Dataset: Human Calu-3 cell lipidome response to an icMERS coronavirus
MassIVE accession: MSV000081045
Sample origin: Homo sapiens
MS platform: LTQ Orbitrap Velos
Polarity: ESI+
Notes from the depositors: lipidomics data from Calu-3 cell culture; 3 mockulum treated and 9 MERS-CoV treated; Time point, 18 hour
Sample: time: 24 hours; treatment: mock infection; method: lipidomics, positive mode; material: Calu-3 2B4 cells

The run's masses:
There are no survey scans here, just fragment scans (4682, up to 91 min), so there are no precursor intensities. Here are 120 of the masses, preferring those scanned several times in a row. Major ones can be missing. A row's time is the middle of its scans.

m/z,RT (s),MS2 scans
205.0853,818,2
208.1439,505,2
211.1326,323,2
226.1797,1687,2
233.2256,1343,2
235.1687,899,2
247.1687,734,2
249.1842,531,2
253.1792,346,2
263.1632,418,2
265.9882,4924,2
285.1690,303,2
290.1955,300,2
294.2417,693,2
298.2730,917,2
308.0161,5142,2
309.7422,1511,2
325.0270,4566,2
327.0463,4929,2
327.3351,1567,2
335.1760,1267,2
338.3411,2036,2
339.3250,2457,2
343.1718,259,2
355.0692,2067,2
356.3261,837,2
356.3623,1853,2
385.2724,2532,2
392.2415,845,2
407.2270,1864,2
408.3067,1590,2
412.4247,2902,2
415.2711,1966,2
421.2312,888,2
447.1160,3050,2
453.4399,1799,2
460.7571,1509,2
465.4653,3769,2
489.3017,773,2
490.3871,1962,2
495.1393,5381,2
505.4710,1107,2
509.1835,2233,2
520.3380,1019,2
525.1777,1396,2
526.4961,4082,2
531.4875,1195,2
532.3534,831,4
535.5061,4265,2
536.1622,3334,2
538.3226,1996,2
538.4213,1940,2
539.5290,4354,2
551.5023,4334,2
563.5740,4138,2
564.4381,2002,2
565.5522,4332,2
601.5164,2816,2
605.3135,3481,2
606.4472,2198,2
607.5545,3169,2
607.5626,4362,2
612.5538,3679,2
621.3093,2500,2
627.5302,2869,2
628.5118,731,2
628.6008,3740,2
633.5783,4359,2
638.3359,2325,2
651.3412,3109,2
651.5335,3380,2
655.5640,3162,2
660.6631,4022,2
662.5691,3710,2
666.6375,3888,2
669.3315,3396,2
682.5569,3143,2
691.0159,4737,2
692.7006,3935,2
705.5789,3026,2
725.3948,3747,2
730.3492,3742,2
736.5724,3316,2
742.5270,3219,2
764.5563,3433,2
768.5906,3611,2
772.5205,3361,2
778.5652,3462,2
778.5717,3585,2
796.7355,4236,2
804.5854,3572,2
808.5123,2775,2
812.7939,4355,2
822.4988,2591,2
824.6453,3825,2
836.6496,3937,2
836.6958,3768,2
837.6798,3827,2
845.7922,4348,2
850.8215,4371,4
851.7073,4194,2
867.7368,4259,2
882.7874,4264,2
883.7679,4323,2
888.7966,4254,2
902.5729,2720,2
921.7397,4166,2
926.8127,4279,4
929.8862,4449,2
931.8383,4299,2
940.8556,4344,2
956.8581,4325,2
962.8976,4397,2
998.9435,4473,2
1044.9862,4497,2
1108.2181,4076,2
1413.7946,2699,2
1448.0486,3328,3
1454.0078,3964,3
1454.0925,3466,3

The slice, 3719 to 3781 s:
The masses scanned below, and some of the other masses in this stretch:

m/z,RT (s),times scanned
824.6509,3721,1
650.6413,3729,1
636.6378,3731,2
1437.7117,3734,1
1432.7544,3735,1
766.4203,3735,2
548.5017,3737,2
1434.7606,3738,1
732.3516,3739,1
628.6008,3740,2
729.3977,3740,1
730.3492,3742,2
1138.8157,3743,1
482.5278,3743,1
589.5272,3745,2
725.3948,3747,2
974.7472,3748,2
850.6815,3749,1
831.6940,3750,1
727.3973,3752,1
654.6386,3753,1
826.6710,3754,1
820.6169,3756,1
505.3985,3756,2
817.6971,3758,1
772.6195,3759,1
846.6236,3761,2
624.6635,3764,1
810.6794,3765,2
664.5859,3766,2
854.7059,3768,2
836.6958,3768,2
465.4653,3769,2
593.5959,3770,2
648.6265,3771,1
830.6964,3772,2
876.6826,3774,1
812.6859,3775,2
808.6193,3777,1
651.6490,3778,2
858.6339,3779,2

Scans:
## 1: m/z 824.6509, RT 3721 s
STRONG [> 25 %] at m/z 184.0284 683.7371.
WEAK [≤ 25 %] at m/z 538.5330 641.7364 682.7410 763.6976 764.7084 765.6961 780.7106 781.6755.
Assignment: Tentative composition C48H91NO7P+. Some main peaks are unassigned, so the spectrum may be mixed.

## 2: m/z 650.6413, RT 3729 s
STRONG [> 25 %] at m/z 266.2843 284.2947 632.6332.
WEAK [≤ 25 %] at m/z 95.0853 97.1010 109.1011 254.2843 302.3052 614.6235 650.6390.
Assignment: Mass differences fit H2O to 632.6332, 2 H2O to 614.6235. Assigned product ions: 632.6332 C42H82NO2+, 614.6235 C42H80NO+, 284.2947 C18H38NO+, 266.2843 C18H36N+, 109.1011 C8H13+, 95.0853 C7H11+. A weak lead: Cer 42:1;O2, C42H83NO3, [M+H]+.

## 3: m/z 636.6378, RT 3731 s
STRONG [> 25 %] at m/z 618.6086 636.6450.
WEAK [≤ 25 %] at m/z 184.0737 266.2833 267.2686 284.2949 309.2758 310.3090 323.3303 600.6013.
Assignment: Candidate ion formulas, none certain: C40H82N3O2+, score 0.17.

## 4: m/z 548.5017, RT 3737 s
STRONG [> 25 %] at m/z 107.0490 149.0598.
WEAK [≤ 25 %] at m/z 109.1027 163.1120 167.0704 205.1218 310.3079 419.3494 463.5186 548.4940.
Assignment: Fragment formulas: 167.0704 C9H11O3+, 163.1120 C11H15O+, 149.0598 C9H9O2+, 107.0490 C7H7O+. Likely Irganox 1076, CCCCCCCCCCCCCCCCCCOC(=O)CCc1cc(C(C)(C)C)c(O)c(C(C)(C)C)c1 or a close isomer (C35H62O3, [M+NH4]+).

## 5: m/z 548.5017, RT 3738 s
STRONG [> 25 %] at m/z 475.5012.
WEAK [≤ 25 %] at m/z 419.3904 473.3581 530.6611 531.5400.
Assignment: The ion is C35H66NO3+. A better scan would help confirm this. Some main peaks are unassigned, so the spectrum may be mixed.

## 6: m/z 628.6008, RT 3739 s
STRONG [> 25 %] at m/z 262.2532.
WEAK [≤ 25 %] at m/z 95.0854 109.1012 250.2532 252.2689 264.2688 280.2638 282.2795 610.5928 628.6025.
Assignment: Fragment formulas: 280.2638 C18H34NO+, 264.2688 C18H34N+, 262.2532 C18H32N+, 250.2532 C17H32N+. The ion is C42H78NO2+.

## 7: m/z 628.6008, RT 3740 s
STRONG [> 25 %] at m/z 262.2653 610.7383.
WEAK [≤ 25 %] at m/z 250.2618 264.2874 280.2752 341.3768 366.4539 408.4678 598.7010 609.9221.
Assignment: The ion is C42H78NO2+. A better scan would help confirm this. Some main peaks are unassigned, so the spectrum may be mixed.

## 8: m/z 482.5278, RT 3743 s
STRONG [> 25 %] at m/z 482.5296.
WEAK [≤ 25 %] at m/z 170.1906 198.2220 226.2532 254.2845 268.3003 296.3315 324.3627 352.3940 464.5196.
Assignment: Fragment formulas: 464.5196 C32H66N+, 352.3940 C24H50N+, 296.3315 C20H42N+, 170.1906 C11H24N+. Ion C32H68NO+, likely [M+H]+ of C32H67NO; structure open. Likely class: Organonitrogen compounds.
Candidates for C32H67NO [M+H]+, with the chance of each: CCCCCCCCCCCCCCCCCC[NH+]([O-])CCCCCCCCCCCCCC (in silico) (7%) | N,N-dihexadecylhydroxylamine, CCCCCCCCCCCCCCCCN(O)CCCCCCCCCCCCCCCC (6%) | other (87%)

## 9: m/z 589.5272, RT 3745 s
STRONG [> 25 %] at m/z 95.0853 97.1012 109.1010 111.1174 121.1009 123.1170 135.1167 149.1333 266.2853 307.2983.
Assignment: By mass alone: 123.1170 C9H15+, 121.1009 C9H13+, 109.1010 C8H13+, 97.1012 C7H13+, 95.0853 C7H11+.

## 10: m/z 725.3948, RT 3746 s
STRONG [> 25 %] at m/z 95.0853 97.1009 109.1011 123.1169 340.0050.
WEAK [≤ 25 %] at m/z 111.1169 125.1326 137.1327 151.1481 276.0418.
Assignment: By mass alone: 123.1169 C9H15+, 111.1169 C8H15+, 109.1011 C8H13+, 97.1009 C7H13+, 95.0853 C7H11+.

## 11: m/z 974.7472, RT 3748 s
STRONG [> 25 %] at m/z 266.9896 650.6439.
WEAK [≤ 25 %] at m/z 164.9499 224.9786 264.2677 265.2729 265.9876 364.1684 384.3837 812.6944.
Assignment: Mass differences fit C12H20O10 to 650.6439. Assigned ions: 812.6944 C48H94NO8+, 650.6439 C42H84NO3+, 364.1684 C26H22NO+. Likely the lipid Hex2Cer 42:1;O2 (C54H103NO13, [M+H]+).

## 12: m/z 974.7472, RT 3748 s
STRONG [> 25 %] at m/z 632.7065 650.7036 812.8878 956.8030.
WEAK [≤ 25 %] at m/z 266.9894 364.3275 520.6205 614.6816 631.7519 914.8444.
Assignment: Tentative composition C54H104NO13+. A better scan would help confirm this.

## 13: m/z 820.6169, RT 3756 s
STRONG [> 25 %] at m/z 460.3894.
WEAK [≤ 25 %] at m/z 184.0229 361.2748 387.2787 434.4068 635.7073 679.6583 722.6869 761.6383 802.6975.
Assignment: Tentative composition C48H87NO7P+. A better scan would help confirm this.

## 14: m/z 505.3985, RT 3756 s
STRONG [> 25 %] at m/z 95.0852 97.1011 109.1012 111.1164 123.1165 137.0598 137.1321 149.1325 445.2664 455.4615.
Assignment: Tentative composition C30H53N2O4+. A better scan would help confirm this.

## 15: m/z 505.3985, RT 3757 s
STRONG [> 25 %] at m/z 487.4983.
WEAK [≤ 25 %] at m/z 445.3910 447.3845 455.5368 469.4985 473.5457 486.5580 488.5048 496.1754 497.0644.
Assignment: Tentative composition C30H53N2O4+. A better scan would help confirm this.

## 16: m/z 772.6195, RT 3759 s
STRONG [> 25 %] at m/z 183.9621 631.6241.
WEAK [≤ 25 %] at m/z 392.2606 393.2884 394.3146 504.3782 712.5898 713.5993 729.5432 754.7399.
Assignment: Tentative composition C44H87NO7P+. A better scan would help confirm this.

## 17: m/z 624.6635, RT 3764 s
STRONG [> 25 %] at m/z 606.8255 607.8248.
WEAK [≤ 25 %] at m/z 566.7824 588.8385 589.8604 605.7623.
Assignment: Tentative composition C41H86NO2+. A better scan would help confirm this.

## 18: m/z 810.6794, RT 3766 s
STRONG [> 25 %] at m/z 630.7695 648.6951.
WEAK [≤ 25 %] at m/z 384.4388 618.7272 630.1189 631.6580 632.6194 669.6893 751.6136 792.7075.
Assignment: The ion is C48H92NO8+. A better scan would help confirm this. Some main peaks are unassigned, so the spectrum may be mixed.

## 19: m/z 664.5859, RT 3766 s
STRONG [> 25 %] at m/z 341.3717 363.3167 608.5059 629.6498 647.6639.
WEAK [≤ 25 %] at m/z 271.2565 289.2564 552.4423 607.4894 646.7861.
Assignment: Tentative composition C41H78NO5+. Some main peaks are unassigned, so the spectrum may be mixed.

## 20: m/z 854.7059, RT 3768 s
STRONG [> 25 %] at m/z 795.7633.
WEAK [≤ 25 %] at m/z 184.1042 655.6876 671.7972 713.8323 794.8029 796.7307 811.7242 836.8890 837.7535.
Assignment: Tentative composition C50H96NO9+. This ion alone may not settle the call.

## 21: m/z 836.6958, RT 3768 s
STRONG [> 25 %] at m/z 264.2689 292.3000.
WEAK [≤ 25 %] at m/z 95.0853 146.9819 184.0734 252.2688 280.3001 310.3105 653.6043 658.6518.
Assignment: Fragments: 310.3105 C20H40NO+, 292.3000 C20H38N+, 280.3001 C19H38N+, 264.2689 C18H34N+, 252.2688 C17H34N+. A weak lead: HexCer 44:3;O2, C50H93NO8, [M+H]+.

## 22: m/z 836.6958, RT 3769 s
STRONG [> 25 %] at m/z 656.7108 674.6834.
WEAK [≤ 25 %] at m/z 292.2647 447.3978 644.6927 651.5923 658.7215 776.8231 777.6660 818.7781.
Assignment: The ion is C50H94NO8+. A better scan would help confirm this.

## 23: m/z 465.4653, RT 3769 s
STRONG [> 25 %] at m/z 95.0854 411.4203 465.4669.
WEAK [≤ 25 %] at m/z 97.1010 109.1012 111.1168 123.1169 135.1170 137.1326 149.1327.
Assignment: Tentative composition C31H61O2+. This ion alone may not settle the call.

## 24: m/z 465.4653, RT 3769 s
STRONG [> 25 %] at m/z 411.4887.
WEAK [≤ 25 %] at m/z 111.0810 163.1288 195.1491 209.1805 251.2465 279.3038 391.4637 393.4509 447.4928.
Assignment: Tentative composition C31H61O2+. This ion alone may not settle the call. Some main peaks are unassigned, so the spectrum may be mixed.

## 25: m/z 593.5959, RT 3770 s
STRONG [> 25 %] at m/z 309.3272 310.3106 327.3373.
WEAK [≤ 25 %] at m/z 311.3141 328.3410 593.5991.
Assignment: Peaks explained: 327.3373 C20H43N2O+, 310.3106 C20H40NO+, 309.3272 C20H41N2+. Likely CCCCCCCCCCCCCCCCCC(=O)NCCNC(=O)CCCCCCCCCCCCCCCCC or a close isomer (C38H76N2O2, [M+H]+). Likely class: Fatty Acyls.

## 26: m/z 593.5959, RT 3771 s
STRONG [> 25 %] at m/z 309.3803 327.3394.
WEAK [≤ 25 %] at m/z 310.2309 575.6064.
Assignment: Ion C38H77N2O2+, likely [M+H]+ of C38H76N2O2; structure open. Some main peaks are unassigned, so the spectrum may be mixed.

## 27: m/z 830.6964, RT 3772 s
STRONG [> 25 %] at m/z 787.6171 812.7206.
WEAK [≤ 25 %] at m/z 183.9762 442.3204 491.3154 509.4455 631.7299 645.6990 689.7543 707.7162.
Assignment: The ion is C48H97NO7P+. A better scan would help confirm this. Some main peaks are unassigned, so the spectrum may be mixed.

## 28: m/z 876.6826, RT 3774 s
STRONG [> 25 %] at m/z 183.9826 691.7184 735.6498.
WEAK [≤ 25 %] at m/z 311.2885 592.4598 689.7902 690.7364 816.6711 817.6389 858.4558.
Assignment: The ion is C52H95NO7P+. A better scan would help confirm this.

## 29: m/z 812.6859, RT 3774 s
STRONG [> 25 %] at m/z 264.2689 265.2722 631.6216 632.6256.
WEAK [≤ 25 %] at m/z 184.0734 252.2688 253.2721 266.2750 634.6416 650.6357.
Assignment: Mass differences fit C6H10O5 to 650.6357, C6H12O6 to 632.6256. Tentative composition C48H95NO6P+. This ion alone may not settle the call.

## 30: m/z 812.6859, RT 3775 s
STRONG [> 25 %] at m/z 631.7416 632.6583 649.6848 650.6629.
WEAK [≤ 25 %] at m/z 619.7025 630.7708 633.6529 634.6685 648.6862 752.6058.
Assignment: Tentative composition C48H95NO6P+. This ion alone may not settle the call.

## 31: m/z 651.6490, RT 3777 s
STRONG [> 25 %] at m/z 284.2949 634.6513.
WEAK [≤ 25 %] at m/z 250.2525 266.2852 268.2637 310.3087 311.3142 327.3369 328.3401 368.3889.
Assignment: Reads as inorganic or metal-containing ion. A better scan would help confirm this.

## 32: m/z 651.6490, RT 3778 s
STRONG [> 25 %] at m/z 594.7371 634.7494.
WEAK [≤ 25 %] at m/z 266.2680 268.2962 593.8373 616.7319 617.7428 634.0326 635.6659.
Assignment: Reads as inorganic or metal-containing ion.

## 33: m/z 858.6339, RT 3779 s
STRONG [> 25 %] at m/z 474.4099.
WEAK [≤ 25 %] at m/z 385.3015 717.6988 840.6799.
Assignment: The ion is C51H89NO7P+. Likely class: Glycerophospholipids. A better scan would help confirm this.

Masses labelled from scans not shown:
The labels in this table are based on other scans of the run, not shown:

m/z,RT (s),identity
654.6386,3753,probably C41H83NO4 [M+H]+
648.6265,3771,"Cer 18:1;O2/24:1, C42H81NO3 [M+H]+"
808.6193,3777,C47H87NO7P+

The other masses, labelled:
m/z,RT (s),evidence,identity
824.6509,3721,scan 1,tentatively C48H91NO7P+ (the spectrum may be mixed)
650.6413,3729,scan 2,"tentatively Cer 42:1;O2, C42H83NO3 [M+H]+"
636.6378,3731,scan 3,unlabelled
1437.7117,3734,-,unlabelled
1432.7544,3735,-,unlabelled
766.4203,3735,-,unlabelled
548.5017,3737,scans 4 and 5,"likely Irganox 1076 or an isomer, C35H62O3 [M+NH4]+, usually a lab contaminant"
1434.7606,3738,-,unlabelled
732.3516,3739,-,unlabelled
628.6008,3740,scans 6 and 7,C42H78NO2+
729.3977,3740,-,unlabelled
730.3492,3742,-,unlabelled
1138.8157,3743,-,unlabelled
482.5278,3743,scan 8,probably C32H67NO [M+H]+
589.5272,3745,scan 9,unlabelled
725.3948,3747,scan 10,unlabelled
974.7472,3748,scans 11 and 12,"likely Hex2Cer 42:1;O2, C54H103NO13 [M+H]+"
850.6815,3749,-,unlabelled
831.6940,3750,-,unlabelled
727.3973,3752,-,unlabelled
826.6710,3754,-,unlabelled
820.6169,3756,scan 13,tentatively C48H87NO7P+
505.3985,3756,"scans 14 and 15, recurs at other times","tentatively C30H53N2O4+ (perhaps background, or a peak's tail)"
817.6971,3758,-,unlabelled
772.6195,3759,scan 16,tentatively C44H87NO7P+
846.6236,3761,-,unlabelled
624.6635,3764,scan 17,tentatively C41H86NO2+
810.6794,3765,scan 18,probably C48H92NO8+ (the spectrum may be mixed)
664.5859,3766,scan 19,tentatively C41H78NO5+ (the spectrum may be mixed)
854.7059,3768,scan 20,tentatively C50H96NO9+
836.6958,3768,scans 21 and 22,"tentatively HexCer 44:3;O2, C50H93NO8 [M+H]+"
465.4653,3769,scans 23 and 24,tentatively C31H61O2+
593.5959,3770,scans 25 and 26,"likely CCCCCCCCCCCCCCCCCC(=O)NCCNC(=O)CCCCCCCCCCCCCCCCC or an isomer, C38H76N2O2 [M+H]+, usually a lab contaminant"
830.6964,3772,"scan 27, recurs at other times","probably C48H97NO7P+ (the spectrum may be mixed) (perhaps background, or a peak's tail)"
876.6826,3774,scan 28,probably C52H95NO7P+
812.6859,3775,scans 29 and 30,tentatively C48H95NO6P+
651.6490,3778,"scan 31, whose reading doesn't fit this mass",unlabelled
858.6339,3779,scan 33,probably C51H89NO7P+